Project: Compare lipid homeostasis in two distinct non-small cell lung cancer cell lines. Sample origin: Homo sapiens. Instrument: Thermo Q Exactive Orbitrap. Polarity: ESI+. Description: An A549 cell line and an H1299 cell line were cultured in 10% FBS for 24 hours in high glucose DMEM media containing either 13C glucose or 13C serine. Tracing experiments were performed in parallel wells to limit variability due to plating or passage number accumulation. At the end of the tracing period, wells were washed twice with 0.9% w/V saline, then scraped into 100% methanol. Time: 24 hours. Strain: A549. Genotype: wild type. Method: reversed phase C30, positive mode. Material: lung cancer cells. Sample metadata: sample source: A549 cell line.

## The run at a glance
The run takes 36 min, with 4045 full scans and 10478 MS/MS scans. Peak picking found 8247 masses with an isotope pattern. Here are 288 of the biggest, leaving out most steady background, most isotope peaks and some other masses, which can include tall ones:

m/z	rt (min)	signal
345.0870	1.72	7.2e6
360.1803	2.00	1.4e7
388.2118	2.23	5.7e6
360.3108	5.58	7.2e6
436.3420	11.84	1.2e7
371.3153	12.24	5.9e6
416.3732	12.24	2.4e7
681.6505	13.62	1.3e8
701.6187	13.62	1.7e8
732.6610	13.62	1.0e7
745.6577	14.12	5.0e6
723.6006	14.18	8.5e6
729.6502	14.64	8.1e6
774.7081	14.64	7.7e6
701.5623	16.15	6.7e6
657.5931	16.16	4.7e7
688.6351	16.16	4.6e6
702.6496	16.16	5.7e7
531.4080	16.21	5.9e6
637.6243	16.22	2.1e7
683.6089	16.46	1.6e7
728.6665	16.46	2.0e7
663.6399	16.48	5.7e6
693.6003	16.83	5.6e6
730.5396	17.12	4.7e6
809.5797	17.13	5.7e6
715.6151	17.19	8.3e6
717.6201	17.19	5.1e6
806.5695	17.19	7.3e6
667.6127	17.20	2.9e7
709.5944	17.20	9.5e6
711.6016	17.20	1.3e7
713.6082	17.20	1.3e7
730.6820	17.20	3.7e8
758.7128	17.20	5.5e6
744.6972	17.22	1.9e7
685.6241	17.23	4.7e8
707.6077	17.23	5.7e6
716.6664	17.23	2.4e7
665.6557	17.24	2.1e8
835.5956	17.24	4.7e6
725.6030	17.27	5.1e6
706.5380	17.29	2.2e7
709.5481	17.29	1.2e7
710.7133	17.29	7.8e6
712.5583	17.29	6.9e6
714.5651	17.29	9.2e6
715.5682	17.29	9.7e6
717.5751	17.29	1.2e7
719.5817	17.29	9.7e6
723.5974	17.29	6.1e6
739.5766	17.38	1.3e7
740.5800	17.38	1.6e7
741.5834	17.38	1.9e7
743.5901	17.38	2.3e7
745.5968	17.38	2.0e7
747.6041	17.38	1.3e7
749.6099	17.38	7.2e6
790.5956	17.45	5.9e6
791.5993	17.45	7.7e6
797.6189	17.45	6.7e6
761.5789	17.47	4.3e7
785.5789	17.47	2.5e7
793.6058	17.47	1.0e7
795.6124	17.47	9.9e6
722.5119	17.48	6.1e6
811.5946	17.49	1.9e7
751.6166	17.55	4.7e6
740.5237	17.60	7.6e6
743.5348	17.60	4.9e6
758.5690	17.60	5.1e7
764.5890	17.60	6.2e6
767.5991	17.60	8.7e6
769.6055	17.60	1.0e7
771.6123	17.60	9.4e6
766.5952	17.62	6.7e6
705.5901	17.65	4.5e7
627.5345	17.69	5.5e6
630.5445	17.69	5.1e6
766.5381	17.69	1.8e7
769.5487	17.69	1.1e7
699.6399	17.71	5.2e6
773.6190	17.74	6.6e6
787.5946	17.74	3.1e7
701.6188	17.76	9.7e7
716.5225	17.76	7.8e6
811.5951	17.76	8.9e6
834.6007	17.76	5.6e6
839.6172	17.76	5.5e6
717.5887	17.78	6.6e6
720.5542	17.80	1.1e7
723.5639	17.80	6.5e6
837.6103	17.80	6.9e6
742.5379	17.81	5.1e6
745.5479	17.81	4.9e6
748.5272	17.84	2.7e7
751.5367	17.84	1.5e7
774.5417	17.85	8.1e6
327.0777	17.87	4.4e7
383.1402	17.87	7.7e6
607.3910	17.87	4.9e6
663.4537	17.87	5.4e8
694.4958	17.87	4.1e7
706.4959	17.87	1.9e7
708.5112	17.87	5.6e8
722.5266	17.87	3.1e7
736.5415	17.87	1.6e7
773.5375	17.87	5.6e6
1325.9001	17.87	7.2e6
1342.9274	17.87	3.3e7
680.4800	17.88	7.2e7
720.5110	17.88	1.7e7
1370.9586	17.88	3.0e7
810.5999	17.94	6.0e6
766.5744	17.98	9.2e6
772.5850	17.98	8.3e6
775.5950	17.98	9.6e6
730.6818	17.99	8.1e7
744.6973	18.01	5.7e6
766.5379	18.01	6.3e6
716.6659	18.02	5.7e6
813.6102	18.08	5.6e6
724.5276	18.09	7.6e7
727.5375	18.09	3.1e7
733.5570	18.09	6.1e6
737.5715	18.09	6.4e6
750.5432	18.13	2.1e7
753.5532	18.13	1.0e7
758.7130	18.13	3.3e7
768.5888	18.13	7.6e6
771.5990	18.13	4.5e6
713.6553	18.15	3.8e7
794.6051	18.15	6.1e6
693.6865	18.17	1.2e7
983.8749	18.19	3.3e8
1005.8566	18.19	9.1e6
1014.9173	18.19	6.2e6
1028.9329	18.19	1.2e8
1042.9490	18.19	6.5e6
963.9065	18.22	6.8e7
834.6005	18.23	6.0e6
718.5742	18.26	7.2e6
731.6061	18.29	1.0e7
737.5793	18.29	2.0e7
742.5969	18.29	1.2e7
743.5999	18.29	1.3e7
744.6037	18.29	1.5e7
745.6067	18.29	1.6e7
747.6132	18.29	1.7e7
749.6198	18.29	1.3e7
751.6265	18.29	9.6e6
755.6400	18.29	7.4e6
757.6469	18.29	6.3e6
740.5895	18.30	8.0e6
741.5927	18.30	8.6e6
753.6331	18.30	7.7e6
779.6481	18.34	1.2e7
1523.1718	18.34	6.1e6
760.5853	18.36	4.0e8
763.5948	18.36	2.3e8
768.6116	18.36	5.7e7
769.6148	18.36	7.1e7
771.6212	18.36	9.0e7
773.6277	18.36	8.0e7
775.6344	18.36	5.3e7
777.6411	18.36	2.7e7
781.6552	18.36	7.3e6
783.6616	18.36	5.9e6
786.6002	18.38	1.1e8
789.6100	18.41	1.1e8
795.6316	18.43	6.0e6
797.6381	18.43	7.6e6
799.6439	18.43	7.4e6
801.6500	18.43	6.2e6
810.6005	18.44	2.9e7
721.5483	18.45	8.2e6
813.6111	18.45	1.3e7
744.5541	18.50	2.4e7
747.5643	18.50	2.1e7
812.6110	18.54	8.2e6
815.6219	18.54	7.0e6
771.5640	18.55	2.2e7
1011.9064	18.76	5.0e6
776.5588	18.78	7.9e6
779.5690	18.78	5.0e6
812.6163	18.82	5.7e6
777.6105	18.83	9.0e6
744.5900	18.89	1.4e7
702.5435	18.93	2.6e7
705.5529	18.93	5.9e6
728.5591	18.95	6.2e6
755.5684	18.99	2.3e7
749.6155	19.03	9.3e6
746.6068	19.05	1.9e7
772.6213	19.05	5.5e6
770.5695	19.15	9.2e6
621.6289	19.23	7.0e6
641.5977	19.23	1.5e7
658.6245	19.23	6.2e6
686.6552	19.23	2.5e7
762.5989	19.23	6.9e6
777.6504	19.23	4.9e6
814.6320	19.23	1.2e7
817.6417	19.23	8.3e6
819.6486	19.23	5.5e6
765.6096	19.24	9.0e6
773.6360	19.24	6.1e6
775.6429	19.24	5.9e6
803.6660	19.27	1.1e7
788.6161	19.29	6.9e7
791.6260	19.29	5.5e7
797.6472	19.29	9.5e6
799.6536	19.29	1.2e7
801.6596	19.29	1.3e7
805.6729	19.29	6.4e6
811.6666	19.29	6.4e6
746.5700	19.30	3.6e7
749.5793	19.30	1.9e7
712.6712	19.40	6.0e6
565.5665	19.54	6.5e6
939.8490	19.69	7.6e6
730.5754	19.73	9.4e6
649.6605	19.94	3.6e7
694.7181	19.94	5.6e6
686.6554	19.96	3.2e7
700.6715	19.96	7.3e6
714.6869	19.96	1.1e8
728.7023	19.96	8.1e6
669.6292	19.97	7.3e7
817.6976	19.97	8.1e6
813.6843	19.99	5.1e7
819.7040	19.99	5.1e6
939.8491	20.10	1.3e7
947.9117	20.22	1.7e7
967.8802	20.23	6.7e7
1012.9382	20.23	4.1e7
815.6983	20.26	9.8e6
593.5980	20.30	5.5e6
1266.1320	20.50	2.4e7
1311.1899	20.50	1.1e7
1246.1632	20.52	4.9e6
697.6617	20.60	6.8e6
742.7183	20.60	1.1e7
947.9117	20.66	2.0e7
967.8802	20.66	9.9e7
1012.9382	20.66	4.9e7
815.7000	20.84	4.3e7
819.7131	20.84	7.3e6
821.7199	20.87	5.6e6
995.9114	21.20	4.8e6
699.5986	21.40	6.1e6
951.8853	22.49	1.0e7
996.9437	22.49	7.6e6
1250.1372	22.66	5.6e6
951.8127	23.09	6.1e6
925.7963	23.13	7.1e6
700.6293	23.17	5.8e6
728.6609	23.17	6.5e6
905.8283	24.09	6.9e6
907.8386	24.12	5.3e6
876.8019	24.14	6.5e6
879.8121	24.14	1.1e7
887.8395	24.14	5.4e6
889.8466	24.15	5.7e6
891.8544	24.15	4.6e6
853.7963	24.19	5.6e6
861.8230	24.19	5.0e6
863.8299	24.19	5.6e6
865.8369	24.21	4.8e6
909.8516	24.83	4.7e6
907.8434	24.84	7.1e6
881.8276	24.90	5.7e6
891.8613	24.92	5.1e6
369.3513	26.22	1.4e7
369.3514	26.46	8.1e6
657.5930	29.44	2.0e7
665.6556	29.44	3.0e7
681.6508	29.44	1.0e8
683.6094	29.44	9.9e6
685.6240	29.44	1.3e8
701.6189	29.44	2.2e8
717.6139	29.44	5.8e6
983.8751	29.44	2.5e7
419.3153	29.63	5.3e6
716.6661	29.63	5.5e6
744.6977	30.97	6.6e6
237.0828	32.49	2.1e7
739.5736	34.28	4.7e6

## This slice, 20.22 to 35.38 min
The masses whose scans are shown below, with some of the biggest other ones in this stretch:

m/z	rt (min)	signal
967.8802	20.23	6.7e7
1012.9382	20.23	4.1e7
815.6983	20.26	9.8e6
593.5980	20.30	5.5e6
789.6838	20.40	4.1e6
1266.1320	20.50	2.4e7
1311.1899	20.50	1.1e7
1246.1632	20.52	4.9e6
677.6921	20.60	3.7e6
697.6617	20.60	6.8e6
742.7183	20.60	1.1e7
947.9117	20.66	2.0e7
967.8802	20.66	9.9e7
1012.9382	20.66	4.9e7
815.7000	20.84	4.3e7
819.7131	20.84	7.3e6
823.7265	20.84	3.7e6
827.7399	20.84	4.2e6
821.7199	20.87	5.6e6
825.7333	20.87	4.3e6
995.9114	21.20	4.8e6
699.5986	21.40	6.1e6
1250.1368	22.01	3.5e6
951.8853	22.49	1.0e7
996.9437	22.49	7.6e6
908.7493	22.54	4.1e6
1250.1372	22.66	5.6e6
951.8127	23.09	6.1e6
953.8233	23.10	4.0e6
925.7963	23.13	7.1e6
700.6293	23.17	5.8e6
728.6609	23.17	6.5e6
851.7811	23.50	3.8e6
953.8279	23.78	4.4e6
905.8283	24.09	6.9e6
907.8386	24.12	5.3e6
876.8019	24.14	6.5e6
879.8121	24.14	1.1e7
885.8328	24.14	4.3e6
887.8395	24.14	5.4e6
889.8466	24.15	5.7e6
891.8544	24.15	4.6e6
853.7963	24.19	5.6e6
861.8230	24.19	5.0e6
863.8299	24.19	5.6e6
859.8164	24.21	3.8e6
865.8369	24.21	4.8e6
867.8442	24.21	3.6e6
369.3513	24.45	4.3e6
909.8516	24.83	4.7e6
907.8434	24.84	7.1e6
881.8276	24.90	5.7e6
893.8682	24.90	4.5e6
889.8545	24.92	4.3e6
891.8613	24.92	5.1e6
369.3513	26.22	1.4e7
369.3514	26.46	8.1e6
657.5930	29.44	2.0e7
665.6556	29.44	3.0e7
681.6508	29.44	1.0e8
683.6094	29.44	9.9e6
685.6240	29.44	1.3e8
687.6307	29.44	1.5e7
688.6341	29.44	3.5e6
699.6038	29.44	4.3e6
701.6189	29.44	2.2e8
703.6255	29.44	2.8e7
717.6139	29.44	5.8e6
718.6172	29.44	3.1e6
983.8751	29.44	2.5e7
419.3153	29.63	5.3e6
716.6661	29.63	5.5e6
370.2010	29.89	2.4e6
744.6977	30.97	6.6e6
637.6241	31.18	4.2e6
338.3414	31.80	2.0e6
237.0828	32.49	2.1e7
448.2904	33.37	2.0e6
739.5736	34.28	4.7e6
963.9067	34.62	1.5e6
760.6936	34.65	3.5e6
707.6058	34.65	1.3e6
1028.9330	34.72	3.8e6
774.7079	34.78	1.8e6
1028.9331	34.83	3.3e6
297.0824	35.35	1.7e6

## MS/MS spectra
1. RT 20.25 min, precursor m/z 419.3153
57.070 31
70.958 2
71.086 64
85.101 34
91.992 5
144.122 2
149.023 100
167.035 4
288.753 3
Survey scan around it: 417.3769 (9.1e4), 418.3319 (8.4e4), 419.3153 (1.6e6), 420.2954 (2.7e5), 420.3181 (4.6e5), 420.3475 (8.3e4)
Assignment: Candidate ion formulas, none certain: C26H43O4+, score 0.89. Assuming C26H43O4+: assigned ions: 167.035 C8H7O4+, 149.023 C8H5O3+, 85.101 C6H13+, 71.086 C5H11+, 57.070 C4H9+. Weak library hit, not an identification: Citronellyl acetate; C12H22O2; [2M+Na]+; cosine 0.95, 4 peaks.

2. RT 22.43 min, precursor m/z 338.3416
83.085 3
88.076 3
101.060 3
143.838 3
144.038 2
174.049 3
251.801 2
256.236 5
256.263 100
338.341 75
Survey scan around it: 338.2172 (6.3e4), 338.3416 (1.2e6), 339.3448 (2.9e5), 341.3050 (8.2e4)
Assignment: Candidate ion formulas, none certain: C22H44NO+, score 0.68. If right, neutral C22H43NO, [M+H]+.

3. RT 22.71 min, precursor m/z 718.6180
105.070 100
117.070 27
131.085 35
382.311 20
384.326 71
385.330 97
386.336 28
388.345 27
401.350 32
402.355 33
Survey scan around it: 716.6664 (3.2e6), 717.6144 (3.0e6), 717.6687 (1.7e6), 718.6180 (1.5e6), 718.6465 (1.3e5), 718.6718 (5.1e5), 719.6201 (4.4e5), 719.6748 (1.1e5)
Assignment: Fragments with one fitting formula: 131.085 C10H11+, 117.070 C9H9+, 105.070 C8H9+.

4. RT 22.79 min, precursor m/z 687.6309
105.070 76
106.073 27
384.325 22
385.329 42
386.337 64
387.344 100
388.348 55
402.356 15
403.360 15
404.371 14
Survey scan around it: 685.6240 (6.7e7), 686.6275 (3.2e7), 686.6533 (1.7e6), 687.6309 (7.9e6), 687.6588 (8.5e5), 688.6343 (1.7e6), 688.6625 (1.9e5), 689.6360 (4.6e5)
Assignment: Fragments with one fitting formula: 105.070 C8H9+.

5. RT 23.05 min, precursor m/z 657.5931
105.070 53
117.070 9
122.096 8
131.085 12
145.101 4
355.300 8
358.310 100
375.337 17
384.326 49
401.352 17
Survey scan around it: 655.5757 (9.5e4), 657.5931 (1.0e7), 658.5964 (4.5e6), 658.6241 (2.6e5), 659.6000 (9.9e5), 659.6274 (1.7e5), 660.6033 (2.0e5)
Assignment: Ion formula probably C42H77N2O3+.
Peak formulas, by exact mass:
m/z 401.352 C26H45N2O+
m/z 384.326 C26H42NO+
m/z 375.337 C24H43N2O+
m/z 358.310 C24H40NO+
m/z 355.300 C25H39O+
m/z 145.101 C11H13+
m/z 131.085 C10H11+
m/z 122.096 C8H12N+
m/z 117.070 C9H9+
m/z 105.070 C8H9+

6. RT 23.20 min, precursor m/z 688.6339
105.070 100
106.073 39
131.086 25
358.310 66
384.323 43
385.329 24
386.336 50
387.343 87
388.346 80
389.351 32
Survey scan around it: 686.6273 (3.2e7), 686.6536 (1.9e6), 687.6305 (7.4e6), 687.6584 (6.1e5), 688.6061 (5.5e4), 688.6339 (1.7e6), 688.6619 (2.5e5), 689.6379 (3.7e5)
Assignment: Fragments with one fitting formula: 131.086 C10H11+, 105.070 C8H9+.

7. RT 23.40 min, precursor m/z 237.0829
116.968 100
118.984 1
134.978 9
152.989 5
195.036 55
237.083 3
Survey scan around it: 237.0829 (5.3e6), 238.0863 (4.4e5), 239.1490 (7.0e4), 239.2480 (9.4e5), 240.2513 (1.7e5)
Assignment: Reads as inorganic or metal-containing ion.

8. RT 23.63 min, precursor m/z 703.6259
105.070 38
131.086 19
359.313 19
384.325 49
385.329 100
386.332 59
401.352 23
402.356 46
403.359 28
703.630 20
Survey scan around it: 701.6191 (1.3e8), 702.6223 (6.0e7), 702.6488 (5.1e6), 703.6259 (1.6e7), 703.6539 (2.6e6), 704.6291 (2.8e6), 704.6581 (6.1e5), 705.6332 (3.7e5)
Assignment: Fragments with one fitting formula: 131.086 C10H11+, 105.070 C8H9+.

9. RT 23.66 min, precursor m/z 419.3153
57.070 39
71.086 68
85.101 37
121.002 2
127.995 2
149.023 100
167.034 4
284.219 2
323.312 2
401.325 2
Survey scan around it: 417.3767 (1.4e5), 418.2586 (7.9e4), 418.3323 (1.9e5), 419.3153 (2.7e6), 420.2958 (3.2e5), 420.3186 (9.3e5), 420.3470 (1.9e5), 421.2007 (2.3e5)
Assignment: Candidate ion formulas, none certain: C26H43O4+, score 0.89. If right, neutral C26H42O4, [M+H]+. Assuming C26H43O4+: fragment formulas: 149.023 C8H5O3+, 85.101 C6H13+, 71.086 C5H11+, 57.070 C4H9+. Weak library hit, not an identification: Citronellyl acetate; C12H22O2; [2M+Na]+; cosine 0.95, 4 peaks. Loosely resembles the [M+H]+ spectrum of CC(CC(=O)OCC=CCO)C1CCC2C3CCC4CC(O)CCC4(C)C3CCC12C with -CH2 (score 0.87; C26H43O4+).

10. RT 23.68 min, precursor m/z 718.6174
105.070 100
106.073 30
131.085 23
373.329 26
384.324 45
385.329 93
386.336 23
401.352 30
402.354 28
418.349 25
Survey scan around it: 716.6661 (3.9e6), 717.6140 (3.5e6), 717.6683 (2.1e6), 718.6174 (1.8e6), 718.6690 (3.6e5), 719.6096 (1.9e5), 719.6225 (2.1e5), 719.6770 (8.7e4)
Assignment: Fragments with one fitting formula: 131.085 C10H11+, 105.070 C8H9+.

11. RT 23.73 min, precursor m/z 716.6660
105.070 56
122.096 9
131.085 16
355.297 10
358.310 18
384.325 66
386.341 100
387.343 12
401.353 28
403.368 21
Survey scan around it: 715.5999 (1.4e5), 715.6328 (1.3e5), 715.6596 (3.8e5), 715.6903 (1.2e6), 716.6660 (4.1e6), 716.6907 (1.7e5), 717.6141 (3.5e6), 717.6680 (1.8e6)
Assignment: Fragments with one fitting formula: 131.085 C10H11+, 122.096 C8H12N+, 105.070 C8H9+. Candidate ion formulas, none certain: C45H86N3O3+, score 0.31.

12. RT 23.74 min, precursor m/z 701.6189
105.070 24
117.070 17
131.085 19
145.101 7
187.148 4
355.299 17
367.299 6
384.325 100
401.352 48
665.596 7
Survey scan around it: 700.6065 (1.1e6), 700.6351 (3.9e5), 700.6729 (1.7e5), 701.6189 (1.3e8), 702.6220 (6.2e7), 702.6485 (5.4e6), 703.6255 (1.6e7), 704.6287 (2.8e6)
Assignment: [M+H]+ of C44H80N2O4; a weak lead is CCCCCCC(O)CCCCCCCCCCC(=O)NCc1cccc(CNC(=O)CCCCCCCCCCC(O)CCCCCC)c1 or something close to it. Likely class: Fatty Acyls.
Peak formulas, by exact mass:
m/z 665.596 C44H77N2O2+
m/z 401.352 C26H45N2O+
m/z 384.325 C26H42NO+
m/z 367.299 C26H39O+
m/z 355.299 C25H39O+
m/z 187.148 C14H19+
m/z 145.101 C11H13+
m/z 131.085 C10H11+
m/z 117.070 C9H9+
m/z 105.070 C8H9+

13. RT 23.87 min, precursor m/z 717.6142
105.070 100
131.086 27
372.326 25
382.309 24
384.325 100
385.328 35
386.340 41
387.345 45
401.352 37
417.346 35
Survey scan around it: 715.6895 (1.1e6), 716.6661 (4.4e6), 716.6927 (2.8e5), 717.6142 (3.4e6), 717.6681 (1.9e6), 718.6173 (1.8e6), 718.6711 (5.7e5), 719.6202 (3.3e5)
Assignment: Fragments with one fitting formula: 131.086 C10H11+, 105.070 C8H9+.

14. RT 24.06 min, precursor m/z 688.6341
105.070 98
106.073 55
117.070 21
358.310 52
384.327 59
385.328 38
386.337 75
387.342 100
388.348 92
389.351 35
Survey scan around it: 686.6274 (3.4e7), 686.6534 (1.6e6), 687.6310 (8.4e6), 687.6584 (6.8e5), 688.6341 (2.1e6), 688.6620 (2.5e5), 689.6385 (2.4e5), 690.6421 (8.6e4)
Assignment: Fragments with one fitting formula: 117.070 C9H9+, 105.070 C8H9+.

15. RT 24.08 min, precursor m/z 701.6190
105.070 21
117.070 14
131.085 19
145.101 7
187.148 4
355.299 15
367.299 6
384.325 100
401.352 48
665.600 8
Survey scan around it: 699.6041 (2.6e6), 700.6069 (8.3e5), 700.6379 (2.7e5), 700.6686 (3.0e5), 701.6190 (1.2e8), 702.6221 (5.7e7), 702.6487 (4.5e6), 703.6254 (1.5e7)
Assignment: [M+H]+ of C44H80N2O4; a weak lead is CCCCCCC(O)CCCCCCCCCCC(=O)NCc1cccc(CNC(=O)CCCCCCCCCCC(O)CCCCCC)c1 or something close to it. Likely class: Fatty Acyls.
Peak formulas, by exact mass:
m/z 665.600 C44H77N2O2+
m/z 401.352 C26H45N2O+
m/z 384.325 C26H42NO+
m/z 367.299 C26H39O+
m/z 355.299 C25H39O+
m/z 145.101 C11H13+
m/z 131.085 C10H11+
m/z 117.070 C9H9+
m/z 105.070 C8H9+

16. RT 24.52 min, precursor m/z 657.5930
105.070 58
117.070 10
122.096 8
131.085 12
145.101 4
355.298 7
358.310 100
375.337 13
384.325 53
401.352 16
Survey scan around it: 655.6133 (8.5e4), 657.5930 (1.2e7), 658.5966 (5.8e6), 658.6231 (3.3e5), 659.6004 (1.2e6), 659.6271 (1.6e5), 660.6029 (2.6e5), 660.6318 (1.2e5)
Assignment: Ion formula probably C42H77N2O3+.
Peak formulas, by exact mass:
m/z 401.352 C26H45N2O+
m/z 384.325 C26H42NO+
m/z 375.337 C24H43N2O+
m/z 358.310 C24H40NO+
m/z 355.298 C25H39O+
m/z 145.101 C11H13+
m/z 131.085 C10H11+
m/z 122.096 C8H12N+
m/z 117.070 C9H9+
m/z 105.070 C8H9+

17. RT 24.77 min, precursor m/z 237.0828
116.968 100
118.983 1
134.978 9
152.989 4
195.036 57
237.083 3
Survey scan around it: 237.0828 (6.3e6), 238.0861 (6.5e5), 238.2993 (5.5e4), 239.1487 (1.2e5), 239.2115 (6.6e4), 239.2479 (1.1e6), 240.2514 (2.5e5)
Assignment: Reads as inorganic or metal-containing ion.

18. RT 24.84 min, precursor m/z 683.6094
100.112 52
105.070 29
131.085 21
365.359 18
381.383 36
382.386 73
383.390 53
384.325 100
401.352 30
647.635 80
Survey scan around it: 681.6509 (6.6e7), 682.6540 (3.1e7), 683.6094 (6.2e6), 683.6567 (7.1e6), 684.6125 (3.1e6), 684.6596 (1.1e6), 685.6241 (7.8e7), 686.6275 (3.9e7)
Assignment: Neutral losses: HCl to 647.635. Fragments with one fitting formula: 131.085 C10H11+, 105.070 C8H9+, 100.112 C6H14N+. The spectrum may be mixed.

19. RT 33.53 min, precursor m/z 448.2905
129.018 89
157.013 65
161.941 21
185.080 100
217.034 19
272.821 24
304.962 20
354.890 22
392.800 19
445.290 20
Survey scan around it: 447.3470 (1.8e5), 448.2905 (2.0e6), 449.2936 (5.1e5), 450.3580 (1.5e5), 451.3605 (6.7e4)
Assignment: Ion formula probably C22H42NO8+.
Peak formulas, by exact mass:
m/z 217.034 C8H9O7+
m/z 185.080 C9H13O4+
m/z 157.013 C6H5O5+
m/z 129.018 C5H5O4+

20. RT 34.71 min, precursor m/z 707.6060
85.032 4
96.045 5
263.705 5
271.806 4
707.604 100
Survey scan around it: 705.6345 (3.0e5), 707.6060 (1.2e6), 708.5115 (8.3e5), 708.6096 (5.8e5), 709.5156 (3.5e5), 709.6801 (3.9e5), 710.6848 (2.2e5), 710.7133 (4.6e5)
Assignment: Ion formula probably C44H80N2NaO3+. Another ion of the same compound would help confirm this.

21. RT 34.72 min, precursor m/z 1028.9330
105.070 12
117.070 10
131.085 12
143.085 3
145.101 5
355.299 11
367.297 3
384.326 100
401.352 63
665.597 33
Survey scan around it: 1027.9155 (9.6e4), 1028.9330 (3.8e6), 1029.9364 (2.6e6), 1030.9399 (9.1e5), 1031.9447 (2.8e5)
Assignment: Fragments with one fitting formula: 131.085 C10H11+, 117.070 C9H9+, 105.070 C8H9+.

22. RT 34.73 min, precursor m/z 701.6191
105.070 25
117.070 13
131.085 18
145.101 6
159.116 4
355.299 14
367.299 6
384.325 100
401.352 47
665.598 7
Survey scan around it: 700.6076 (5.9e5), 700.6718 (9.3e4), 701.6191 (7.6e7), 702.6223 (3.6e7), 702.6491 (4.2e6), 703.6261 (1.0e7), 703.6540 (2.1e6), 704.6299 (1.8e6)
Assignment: [M+H]+ of C44H80N2O4; a weak lead is CCCCCCC(O)CCCCCCCCCCC(=O)NCc1cccc(CNC(=O)CCCCCCCCCCC(O)CCCCCC)c1 or something close to it. Likely class: Fatty Acyls.
Peak formulas, by exact mass:
m/z 665.598 C44H77N2O2+
m/z 401.352 C26H45N2O+
m/z 384.325 C26H42NO+
m/z 367.299 C26H39O+
m/z 355.299 C25H39O+
m/z 145.101 C11H13+
m/z 131.085 C10H11+
m/z 117.070 C9H9+
m/z 105.070 C8H9+

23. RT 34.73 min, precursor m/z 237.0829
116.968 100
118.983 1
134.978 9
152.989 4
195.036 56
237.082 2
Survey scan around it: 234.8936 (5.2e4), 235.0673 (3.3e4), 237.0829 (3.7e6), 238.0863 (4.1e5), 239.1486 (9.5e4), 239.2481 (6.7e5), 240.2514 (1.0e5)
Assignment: Reads as inorganic or metal-containing ion.

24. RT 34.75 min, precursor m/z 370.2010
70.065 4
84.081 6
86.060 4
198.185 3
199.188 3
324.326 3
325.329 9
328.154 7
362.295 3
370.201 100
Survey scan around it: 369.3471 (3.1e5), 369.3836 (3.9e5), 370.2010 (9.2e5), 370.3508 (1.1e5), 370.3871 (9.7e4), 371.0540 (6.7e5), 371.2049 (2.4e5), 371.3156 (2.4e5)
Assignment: Ion formula C22H28NO4+; adduct and structure open.

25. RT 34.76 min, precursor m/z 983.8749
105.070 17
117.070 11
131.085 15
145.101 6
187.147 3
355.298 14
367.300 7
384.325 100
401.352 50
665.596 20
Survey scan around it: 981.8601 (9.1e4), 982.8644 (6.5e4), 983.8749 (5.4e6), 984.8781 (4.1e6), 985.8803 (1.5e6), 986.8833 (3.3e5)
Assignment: Fragments with one fitting formula: 145.101 C11H13+, 131.085 C10H11+, 117.070 C9H9+, 105.070 C8H9+.

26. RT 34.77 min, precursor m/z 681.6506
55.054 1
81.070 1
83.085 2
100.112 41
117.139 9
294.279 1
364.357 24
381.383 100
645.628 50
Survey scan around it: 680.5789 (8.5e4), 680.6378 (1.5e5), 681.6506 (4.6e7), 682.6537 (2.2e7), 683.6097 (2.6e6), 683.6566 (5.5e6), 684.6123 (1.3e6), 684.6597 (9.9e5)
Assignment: [M+H]+ of C42H84N2O4; a weak lead is CCCCCCC(O)CCCCCCCCCCC(=O)NCCCCCCNC(=O)CCCCCCCCCCC(O)CCCCCC or something close to it.
Peak formulas, by exact mass:
m/z 645.628 C42H81N2O2+
m/z 381.383 C24H49N2O+
m/z 364.357 C24H46NO+
m/z 117.139 C6H17N2+
m/z 100.112 C6H14N+

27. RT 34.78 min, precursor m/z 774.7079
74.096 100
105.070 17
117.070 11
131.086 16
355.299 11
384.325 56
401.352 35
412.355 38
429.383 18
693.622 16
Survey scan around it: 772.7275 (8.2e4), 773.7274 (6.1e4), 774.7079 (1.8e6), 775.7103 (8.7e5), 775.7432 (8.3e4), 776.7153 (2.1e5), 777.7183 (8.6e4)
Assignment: Fragments with one fitting formula: 131.086 C10H11+, 117.070 C9H9+, 105.070 C8H9+, 74.096 C4H12N+.

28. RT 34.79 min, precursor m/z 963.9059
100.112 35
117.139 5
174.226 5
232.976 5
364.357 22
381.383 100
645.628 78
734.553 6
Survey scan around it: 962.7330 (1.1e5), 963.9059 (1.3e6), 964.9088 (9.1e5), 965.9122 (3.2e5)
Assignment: Fragments with one fitting formula: 117.139 C6H17N2+, 100.112 C6H14N+.

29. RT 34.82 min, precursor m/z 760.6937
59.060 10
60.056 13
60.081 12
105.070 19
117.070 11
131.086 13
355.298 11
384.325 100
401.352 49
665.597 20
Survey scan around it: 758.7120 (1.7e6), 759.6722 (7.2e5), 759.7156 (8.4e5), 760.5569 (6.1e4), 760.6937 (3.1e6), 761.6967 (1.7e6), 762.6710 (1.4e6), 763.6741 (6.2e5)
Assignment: Fragments with one fitting formula: 131.086 C10H11+, 117.070 C9H9+, 105.070 C8H9+, 60.081 C3H10N+, 59.060 C2H7N2+.

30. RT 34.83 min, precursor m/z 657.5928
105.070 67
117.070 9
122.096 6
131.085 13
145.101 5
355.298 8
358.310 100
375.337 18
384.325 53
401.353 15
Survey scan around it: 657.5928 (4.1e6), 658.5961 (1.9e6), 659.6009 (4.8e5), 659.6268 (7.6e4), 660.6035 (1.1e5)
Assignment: Ion formula probably C42H77N2O3+.
Peak formulas, by exact mass:
m/z 401.353 C26H45N2O+
m/z 384.325 C26H42NO+
m/z 375.337 C24H43N2O+
m/z 358.310 C24H40NO+
m/z 355.298 C25H39O+
m/z 145.101 C11H13+
m/z 131.085 C10H11+
m/z 122.096 C8H12N+
m/z 117.070 C9H9+
m/z 105.070 C8H9+

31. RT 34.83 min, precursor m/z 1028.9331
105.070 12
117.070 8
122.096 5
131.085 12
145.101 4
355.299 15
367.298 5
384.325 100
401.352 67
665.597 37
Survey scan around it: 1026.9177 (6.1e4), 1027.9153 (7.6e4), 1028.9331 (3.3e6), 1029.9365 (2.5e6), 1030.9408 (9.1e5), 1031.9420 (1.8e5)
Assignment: Fragments with one fitting formula: 131.085 C10H11+, 117.070 C9H9+, 105.070 C8H9+.

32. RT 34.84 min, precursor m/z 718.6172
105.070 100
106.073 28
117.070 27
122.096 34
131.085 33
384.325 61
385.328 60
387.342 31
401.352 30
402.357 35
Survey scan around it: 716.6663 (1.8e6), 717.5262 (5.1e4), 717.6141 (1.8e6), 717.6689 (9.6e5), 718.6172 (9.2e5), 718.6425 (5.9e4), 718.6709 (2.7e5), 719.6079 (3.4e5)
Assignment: Fragments with one fitting formula: 131.085 C10H11+, 122.096 C8H12N+, 117.070 C9H9+, 105.070 C8H9+.

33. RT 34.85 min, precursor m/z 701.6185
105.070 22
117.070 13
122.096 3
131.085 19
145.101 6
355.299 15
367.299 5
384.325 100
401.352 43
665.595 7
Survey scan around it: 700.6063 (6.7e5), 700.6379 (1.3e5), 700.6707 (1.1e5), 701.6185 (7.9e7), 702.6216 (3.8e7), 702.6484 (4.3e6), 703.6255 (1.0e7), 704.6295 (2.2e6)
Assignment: [M+H]+ of C44H80N2O4; a weak lead is CCCCCCC(O)CCCCCCCCCCC(=O)NCc1cccc(CNC(=O)CCCCCCCCCCC(O)CCCCCC)c1 or something close to it. Likely class: Fatty Acyls.
Peak formulas, by exact mass:
m/z 665.595 C44H77N2O2+
m/z 401.352 C26H45N2O+
m/z 384.325 C26H42NO+
m/z 367.299 C26H39O+
m/z 355.299 C25H39O+
m/z 145.101 C11H13+
m/z 131.085 C10H11+
m/z 117.070 C9H9+
m/z 105.070 C8H9+

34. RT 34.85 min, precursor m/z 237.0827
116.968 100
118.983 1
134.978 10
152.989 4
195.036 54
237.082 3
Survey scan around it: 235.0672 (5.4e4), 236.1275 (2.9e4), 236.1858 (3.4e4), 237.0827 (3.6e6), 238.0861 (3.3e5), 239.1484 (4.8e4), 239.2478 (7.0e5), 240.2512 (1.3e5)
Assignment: Reads as inorganic or metal-containing ion.

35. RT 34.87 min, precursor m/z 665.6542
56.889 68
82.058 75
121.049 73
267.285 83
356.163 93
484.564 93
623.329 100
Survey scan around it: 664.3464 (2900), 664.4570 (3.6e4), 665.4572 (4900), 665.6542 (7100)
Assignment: Ion formula C42H85N2O3+; adduct and structure open. This scan alone may not settle the call. Some main peaks are unassigned, so the spectrum may be mixed.

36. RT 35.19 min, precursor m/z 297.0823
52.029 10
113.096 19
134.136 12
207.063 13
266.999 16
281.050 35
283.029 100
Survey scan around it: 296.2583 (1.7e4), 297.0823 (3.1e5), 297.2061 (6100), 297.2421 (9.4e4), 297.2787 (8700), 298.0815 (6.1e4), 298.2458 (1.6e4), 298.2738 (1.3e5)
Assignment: Ion formula probably C12H13F3N2NaO2+. Some main peaks are unassigned, so the spectrum may be mixed.

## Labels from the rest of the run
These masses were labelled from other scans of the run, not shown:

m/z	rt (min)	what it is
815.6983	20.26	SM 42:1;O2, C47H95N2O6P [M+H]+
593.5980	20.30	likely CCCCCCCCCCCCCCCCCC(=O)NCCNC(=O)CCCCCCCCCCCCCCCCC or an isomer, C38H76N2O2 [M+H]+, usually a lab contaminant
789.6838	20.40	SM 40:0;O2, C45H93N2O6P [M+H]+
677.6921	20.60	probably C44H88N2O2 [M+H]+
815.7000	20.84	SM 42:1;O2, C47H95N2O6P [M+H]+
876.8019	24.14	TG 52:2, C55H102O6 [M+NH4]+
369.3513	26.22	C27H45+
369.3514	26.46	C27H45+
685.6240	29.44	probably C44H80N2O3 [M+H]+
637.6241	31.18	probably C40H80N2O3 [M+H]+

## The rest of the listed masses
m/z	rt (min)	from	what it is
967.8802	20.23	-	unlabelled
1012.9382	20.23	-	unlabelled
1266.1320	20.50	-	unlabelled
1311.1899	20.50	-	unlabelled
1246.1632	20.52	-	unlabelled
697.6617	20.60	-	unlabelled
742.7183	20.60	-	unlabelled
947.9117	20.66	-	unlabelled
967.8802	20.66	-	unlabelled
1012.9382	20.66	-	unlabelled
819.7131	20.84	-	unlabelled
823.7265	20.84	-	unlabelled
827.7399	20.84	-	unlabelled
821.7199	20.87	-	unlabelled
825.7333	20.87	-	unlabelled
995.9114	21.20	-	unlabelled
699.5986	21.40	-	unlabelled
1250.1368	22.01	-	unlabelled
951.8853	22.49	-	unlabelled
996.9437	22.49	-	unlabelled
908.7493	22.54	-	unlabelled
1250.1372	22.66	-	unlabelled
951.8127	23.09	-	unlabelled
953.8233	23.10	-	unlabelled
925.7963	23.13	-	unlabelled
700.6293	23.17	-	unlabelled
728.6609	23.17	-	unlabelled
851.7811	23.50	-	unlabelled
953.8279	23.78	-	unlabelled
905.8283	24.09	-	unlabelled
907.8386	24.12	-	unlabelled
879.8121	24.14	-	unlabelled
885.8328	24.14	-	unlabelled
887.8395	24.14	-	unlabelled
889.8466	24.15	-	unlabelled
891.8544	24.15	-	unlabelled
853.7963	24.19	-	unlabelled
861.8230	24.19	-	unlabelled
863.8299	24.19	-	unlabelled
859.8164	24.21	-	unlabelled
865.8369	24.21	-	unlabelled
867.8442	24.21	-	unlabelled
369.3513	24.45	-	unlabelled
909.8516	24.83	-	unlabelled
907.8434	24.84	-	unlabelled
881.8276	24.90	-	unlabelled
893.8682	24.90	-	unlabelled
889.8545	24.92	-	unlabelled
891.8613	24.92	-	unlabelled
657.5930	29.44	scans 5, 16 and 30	tentatively C42H77N2O3+
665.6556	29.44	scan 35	probably C42H85N2O3+ (the spectrum may be mixed)
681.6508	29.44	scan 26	tentatively CCCCCCC(O)CCCCCCCCCCC(=O)NCCCCCCNC(=O)CCCCCCCCCCC(O)CCCCCC or an isomer, C42H84N2O4 [M+H]+, usually a lab contaminant
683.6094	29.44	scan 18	unlabelled
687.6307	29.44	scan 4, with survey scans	probably an isotope peak of 685.6240
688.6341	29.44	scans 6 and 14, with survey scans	probably an isotope peak of 685.6240
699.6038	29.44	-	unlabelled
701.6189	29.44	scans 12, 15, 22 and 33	tentatively CCCCCCC(O)CCCCCCCCCCC(=O)NCc1cccc(CNC(=O)CCCCCCCCCCC(O)CCCCCC)c1 or an isomer, C44H80N2O4 [M+H]+, usually a lab contaminant
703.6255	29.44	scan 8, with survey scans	probably an isotope peak of 701.6189
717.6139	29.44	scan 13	unlabelled
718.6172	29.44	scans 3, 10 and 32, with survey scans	probably an isotope peak of 717.6139
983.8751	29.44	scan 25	unlabelled
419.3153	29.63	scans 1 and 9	unlabelled
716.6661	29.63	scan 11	unlabelled
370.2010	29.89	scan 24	probably C22H28NO4+
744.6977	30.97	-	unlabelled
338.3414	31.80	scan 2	unlabelled
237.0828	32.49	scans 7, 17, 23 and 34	probably an inorganic or metal-containing ion
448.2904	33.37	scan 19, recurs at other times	tentatively C22H42NO8+ (perhaps background, or a peak's tail)
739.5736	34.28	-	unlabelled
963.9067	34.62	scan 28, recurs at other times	unlabelled (perhaps background, or a peak's tail)
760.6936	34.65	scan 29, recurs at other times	unlabelled (perhaps background, or a peak's tail)
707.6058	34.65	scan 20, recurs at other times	tentatively C44H80N2NaO3+ (perhaps background, or a peak's tail)
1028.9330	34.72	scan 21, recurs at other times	unlabelled (perhaps background, or a peak's tail)
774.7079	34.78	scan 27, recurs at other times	unlabelled (perhaps background, or a peak's tail)
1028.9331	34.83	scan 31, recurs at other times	unlabelled (perhaps background, or a peak's tail)
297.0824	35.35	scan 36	tentatively C12H13F3N2NaO2+ (the spectrum may be mixed)